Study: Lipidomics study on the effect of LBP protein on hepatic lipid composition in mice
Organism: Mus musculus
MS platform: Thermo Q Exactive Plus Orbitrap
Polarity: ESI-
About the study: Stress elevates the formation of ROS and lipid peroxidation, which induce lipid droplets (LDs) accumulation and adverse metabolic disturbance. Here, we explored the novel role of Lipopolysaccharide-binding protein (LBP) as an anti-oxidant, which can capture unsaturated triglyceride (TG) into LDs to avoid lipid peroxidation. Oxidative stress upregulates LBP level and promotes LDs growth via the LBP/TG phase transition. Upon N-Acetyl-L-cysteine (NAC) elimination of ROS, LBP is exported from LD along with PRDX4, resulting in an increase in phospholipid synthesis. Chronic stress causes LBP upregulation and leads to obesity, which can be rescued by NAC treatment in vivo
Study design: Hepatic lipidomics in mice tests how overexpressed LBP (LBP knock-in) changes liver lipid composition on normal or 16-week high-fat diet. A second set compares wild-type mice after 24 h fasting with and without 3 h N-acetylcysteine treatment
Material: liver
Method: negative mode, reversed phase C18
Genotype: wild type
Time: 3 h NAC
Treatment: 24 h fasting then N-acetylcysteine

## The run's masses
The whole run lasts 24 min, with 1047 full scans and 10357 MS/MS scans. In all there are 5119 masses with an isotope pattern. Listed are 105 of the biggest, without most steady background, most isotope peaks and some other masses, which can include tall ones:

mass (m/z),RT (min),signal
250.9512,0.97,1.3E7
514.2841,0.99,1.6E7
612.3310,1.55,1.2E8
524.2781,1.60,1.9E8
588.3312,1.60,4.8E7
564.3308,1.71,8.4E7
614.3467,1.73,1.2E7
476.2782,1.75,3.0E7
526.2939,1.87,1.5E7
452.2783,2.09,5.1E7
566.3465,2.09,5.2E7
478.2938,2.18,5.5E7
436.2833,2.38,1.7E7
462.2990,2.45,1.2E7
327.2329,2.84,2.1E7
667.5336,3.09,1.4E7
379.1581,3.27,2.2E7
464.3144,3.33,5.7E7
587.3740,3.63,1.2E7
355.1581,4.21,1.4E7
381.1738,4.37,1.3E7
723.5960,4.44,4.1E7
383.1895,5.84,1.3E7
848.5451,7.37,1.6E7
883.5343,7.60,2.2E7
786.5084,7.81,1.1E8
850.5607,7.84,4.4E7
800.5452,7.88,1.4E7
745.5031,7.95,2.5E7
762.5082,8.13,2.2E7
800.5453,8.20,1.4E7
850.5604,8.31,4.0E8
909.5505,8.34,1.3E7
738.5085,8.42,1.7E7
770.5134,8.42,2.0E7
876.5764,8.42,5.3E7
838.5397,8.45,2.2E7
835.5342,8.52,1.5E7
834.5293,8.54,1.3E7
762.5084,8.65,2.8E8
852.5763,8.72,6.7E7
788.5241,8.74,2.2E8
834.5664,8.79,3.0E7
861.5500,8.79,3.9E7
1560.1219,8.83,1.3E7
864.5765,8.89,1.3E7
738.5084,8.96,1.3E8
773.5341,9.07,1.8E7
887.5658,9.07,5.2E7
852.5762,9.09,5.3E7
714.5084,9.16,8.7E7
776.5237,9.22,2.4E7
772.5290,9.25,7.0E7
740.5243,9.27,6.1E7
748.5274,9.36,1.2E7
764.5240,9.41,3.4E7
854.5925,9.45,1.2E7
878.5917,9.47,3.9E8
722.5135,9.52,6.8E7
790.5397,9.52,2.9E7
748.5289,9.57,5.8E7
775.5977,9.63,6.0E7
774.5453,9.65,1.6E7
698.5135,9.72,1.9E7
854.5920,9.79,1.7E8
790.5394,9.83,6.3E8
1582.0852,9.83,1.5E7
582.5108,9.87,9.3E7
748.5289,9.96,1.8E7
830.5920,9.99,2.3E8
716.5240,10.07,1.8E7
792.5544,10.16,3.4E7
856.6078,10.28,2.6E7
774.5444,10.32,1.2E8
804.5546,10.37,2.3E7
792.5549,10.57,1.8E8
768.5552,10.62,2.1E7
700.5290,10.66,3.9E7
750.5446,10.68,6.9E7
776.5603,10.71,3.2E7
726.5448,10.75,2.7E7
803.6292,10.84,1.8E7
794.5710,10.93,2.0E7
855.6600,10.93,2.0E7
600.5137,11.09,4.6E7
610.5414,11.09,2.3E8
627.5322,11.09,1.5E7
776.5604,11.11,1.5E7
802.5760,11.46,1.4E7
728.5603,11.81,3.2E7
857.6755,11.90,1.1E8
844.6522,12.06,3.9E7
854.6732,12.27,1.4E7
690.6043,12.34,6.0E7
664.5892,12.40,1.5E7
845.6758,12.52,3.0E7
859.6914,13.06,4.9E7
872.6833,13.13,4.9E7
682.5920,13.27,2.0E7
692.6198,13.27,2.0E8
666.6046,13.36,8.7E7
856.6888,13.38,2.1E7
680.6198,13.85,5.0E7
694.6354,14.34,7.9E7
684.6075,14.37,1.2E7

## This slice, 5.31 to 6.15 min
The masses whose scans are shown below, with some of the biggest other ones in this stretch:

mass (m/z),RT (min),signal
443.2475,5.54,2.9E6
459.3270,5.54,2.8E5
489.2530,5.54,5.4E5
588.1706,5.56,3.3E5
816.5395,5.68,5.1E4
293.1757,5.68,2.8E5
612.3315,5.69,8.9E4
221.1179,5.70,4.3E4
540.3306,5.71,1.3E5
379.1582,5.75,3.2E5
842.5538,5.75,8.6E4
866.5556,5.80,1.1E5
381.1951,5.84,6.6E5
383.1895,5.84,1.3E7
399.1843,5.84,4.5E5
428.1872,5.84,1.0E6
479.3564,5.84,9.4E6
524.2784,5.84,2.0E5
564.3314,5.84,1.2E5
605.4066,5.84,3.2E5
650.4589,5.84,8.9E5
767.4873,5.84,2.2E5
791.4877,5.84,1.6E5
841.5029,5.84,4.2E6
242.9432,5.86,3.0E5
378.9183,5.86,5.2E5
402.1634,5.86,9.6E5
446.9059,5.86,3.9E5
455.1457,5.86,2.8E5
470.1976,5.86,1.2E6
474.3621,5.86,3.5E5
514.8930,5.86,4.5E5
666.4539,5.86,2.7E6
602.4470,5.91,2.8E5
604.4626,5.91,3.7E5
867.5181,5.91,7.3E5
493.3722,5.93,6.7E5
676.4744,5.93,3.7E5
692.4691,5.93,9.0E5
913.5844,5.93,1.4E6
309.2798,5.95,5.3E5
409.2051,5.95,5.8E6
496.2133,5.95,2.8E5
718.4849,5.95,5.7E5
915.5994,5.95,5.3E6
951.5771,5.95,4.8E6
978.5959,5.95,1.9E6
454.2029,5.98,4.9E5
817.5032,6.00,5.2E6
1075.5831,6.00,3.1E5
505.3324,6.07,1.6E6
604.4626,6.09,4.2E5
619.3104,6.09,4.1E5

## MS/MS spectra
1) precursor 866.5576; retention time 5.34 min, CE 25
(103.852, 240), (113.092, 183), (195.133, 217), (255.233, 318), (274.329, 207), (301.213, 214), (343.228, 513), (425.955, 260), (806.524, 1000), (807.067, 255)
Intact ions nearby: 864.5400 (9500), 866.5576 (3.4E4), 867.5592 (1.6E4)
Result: Ion formula C47H81NO11P-; adduct and structure open. This scan alone may not settle the call. Some main peaks are unassigned, so the spectrum may be mixed.

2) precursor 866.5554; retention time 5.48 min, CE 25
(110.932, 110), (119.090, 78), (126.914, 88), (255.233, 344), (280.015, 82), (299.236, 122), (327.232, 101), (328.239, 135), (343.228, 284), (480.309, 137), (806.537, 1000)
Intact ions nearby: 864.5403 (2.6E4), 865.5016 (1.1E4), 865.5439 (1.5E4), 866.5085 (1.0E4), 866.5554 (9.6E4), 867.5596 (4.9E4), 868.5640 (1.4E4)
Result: Ion formula C47H81NO11P-; adduct and structure open.

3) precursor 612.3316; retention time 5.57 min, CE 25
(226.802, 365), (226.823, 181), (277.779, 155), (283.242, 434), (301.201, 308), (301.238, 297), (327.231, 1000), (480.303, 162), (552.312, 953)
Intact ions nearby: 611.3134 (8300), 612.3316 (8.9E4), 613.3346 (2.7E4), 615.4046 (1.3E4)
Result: Level 3: LPC 22:6 | C30H50NO7P | [M+HCOO]-. The chain is known only by its carbons and double bonds.
Peak formulas, by exact mass:
301.238 C17H33O4-
301.201 C16H29O5-
283.242 C21H31-

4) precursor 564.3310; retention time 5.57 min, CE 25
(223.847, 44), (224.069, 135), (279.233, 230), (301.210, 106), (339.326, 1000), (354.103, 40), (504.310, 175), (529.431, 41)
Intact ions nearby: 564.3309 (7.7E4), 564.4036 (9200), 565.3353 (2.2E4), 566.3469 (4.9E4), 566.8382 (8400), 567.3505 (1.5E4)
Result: LPC 18:2, C26H50NO7P, [M+HCOO]-; lysophosphatidylcholine by its class-specific fragments. Double-bond position and branching are not determined.
Peak formulas, by exact mass:
504.310 C25H47NO7P-
279.233 C18H31O2-
224.069 C7H15NO5P-

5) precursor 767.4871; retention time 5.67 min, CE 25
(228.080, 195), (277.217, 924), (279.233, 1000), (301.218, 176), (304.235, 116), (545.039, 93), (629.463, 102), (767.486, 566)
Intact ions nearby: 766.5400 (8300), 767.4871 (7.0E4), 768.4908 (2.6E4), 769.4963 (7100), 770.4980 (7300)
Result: Likely formula C42H73O10P ([M-H]-, ion C42H72O10P-). Likely class: Glycerophospholipids.
Peak formulas, by exact mass:
767.486 C42H72O10P- precursor
301.218 C20H29O2-
279.233 C18H31O2-
277.217 C18H29O2-
228.080 C14H12O3-•

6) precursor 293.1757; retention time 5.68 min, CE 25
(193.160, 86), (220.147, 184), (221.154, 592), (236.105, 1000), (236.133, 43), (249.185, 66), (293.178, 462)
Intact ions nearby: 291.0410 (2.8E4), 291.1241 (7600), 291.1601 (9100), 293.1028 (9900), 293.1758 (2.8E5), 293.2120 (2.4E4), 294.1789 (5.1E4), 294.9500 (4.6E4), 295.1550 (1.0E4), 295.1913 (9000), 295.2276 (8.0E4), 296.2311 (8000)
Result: Ion formula C17H25O4-; adduct and structure open.
Peak formulas, by exact mass:
293.178 C17H25O4- precursor
249.185 C16H25O2-
236.105 C13H16O4-•
221.154 C14H21O2-
220.147 C14H20O2-•
193.160 C13H21O-

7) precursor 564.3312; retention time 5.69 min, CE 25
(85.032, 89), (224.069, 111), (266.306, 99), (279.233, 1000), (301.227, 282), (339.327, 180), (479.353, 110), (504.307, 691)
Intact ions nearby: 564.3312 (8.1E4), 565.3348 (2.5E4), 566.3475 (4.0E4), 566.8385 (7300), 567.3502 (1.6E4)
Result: lysophosphatidylcholine; LPC 18:2; C26H50NO7P; [M+HCOO]-.
Peak formulas, by exact mass:
279.233 C18H31O2-
224.069 C7H15NO5P-

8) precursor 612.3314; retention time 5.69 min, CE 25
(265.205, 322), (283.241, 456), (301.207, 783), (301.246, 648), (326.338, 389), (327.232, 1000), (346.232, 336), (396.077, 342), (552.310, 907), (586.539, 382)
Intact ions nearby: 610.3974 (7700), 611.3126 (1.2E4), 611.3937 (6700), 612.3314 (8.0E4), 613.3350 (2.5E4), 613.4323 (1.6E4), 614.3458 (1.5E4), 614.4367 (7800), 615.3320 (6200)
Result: lysophosphatidylcholine; LPC 22:6; C30H50NO7P; [M+HCOO]-. Double-bond position and branching are not determined.
Peak formulas, by exact mass:
552.310 C29H47NO7P-
327.232 C22H31O2-
265.205 C16H27NO2-•

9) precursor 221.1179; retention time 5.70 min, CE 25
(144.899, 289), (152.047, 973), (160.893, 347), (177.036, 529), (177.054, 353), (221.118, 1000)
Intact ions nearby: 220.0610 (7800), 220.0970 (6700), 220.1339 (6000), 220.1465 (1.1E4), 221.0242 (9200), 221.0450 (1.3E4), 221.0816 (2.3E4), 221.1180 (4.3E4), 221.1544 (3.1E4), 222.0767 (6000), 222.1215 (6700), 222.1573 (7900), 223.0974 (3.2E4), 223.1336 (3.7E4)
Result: Best ion formula, uncertain: C13H17O3-. The spectrum may be mixed.

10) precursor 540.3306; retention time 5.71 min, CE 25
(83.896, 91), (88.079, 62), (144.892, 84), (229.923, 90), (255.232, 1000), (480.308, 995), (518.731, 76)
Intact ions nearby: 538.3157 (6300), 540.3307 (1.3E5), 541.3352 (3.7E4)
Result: Level 3: LPC 16:0 | C24H50NO7P | [M+HCOO]-. The spectrum gives chain length, not branching or attachment site.
Peak formulas, by exact mass:
480.308 C23H47NO7P-
255.232 C16H31O2-

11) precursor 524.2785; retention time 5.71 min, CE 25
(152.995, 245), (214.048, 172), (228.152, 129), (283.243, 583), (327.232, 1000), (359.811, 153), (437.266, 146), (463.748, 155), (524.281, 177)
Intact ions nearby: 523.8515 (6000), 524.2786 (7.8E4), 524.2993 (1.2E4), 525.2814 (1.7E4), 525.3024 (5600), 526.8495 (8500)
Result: Lipid: LPE 22:6 (C27H44NO7P, [M-H]-).
Peak formulas, by exact mass:
524.281 C27H43NO7P- precursor
327.232 C22H31O2-
283.243 C21H31-
214.048 C5H13NO6P-
152.995 C3H6O5P-

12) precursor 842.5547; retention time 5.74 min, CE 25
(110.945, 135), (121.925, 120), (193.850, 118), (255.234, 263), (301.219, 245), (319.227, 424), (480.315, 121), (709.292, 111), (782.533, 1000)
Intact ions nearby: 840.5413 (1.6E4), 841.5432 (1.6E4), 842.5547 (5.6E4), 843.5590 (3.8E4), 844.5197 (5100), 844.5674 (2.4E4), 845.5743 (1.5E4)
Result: Likely the lipid PC 36:4;O (C44H80NO9P, [M+HCOO]-).
Peak formulas, by exact mass:
782.533 C43H77NO9P-
319.227 C20H31O3-

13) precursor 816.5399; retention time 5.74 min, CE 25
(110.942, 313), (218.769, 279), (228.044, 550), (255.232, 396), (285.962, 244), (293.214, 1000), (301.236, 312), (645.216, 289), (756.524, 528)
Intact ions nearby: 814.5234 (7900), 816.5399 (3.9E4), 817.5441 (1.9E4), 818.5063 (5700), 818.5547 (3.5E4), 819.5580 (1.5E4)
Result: Best ion formula, uncertain: C43H79NO11P-.

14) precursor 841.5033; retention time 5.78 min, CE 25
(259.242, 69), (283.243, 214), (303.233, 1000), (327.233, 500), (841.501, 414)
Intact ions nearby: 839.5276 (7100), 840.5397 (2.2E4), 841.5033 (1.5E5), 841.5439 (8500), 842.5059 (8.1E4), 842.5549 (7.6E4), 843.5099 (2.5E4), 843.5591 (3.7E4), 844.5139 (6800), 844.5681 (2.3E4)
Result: Level 3: PG 20:4_22:6 | C48H75O10P | [M-H]-.
Peak formulas, by exact mass:
841.501 C48H74O10P- precursor
327.233 C22H31O2-
303.233 C20H31O2-
283.243 C21H31-
259.242 C19H31-

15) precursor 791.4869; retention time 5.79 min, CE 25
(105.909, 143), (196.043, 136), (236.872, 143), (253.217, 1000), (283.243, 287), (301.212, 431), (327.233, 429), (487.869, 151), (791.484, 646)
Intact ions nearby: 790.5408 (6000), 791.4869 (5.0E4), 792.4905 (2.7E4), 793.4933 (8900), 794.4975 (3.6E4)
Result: Likely formula C44H73O10P ([M-H]-, ion C44H72O10P-).
Peak formulas, by exact mass:
791.484 C44H72O10P- precursor
327.233 C22H31O2-
283.243 C21H31-
253.217 C16H29O2-

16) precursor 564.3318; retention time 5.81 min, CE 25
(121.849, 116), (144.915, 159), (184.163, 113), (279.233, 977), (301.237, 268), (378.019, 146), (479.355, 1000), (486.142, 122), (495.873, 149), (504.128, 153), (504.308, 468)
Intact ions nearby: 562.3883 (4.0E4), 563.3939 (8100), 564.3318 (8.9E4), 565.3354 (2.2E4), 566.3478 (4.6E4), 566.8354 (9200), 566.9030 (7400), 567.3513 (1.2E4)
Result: Fragments are those of a lysophosphatidylcholine. Mass fits LPC 18:2, C26H50NO7P, as [M+HCOO]-. Double-bond position and branching are not determined.
Peak formulas, by exact mass:
504.308 C25H47NO7P-
279.233 C18H31O2-

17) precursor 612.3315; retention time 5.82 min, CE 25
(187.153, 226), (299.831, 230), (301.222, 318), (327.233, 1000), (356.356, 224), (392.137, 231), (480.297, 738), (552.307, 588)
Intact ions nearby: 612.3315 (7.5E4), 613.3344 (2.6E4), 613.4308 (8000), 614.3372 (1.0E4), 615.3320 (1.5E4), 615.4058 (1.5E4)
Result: LPC 22:6, C30H50NO7P, [M+HCOO]-; lysophosphatidylcholine by its class-specific fragments.
Peak formulas, by exact mass:
327.233 C22H31O2-

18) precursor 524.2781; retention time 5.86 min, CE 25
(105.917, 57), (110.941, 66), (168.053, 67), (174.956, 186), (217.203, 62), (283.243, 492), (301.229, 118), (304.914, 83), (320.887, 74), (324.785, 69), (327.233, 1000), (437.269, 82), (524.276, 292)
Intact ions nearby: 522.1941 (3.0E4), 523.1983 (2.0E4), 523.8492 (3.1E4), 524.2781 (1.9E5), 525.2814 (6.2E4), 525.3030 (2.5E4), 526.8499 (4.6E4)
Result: Likely formula C27H44NO7P ([M-H]-, ion C27H43NO7P-).
Peak formulas, by exact mass:
524.276 C27H43NO7P- precursor
327.233 C22H31O2-
283.243 C21H31-

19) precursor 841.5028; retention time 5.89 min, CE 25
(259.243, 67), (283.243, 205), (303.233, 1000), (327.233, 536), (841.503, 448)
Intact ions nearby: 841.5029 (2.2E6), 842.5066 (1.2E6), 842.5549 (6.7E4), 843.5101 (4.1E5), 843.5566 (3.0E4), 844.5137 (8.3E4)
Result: phosphatidylglycerol (or its isomer BMP); PG 20:4_22:6; C48H75O10P; [M-H]-.
Peak formulas, by exact mass:
841.503 C48H74O10P- precursor
327.233 C22H31O2-
303.233 C20H31O2-
283.243 C21H31-
259.243 C19H31-

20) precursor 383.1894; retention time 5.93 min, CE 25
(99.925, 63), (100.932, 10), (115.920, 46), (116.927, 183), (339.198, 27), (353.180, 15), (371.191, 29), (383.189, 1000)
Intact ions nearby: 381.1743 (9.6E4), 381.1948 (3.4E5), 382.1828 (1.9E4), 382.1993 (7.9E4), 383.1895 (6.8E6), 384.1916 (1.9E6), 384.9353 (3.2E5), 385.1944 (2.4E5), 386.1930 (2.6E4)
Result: Reads as iron adduct ion (FeC16H38NO3Cl-).

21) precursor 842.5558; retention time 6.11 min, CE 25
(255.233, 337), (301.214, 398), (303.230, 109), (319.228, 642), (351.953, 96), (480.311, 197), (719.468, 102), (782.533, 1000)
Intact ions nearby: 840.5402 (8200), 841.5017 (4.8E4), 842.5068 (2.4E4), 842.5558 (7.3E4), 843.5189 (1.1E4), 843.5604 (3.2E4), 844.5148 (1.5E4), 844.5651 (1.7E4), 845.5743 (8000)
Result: Likely the lipid PC 36:4;O (C44H80NO9P, [M+HCOO]-).
Peak formulas, by exact mass:
782.533 C43H77NO9P-
319.228 C20H31O3-
255.233 C16H31O2-

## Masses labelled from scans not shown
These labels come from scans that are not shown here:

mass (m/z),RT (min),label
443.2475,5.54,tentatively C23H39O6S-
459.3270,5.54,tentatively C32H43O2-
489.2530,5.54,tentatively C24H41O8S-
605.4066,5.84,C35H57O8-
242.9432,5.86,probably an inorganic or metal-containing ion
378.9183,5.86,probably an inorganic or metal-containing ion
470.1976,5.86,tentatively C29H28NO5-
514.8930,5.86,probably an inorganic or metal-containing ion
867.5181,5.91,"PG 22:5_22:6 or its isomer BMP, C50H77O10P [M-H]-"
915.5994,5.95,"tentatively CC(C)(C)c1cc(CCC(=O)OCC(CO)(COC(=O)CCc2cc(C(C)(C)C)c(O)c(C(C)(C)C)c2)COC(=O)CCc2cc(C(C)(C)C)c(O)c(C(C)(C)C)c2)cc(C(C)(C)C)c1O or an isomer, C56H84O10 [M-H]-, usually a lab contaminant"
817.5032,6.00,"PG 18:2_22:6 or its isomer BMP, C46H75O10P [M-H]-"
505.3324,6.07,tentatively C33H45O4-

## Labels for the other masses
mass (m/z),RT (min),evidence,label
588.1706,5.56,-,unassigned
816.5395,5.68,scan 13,tentatively C43H79NO11P-
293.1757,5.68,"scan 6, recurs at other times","C17H25O4- (perhaps background, or a peak's tail)"
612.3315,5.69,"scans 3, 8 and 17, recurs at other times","LPC 22:6, C30H50NO7P [M+HCOO]- (perhaps background, or a peak's tail)"
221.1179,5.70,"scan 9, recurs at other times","tentatively C13H17O3- (the spectrum may be mixed) (perhaps background, or a peak's tail)"
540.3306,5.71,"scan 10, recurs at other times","LPC 16:0, C24H50NO7P [M+HCOO]- (perhaps background, or a peak's tail)"
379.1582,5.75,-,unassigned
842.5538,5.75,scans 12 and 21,"likely PC 36:4;O, C44H80NO9P [M+HCOO]-"
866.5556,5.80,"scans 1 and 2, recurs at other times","probably C47H81NO11P- (the spectrum may be mixed) (perhaps background, or a peak's tail)"
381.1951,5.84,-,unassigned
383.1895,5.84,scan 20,probably an iron adduct ion
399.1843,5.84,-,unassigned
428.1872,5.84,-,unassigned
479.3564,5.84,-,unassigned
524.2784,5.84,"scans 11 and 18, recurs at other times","LPE 22:6, C27H44NO7P [M-H]- (perhaps background, or a peak's tail)"
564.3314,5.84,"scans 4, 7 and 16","LPC 18:2, C26H50NO7P [M+HCOO]-"
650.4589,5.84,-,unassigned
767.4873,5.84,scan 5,probably C42H73O10P [M-H]-
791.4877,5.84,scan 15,probably C44H73O10P [M-H]-
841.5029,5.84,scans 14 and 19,"PG 20:4_22:6 or its isomer BMP, C48H75O10P [M-H]-"
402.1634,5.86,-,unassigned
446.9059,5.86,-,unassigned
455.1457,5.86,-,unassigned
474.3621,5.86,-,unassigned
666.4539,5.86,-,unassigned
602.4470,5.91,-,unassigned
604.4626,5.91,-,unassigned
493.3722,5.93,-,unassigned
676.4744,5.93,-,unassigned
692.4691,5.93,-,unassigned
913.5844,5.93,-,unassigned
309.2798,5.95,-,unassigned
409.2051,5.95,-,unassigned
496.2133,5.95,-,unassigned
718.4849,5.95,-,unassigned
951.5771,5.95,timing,"probably [M+Cl]- of the molecule that gives 915.5994 (C56H84O10), usually a lab contaminant"
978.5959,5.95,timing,"probably [M+NO3]- of the molecule that gives 915.5994 (C56H84O10), usually a lab contaminant"
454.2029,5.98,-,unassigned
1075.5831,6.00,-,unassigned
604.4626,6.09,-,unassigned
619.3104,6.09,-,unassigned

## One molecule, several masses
- At 5.95 min, 3 masses probably come from one molecule, tentatively CC(C)(C)c1cc(CCC(=O)OCC(CO)(COC(=O)CCc2cc(C(C)(C)C)c(O)c(C(C)(C)C)c2)COC(=O)CCc2cc(C(C)(C)C)c(O)c(C(C)(C)C)c2)cc(C(C)(C)C)c1O or an isomer (C56H84O10), usually a lab contaminant: 915.5994 [M-H]-, 951.5771 [M+Cl]- and 978.5959 [M+NO3]-.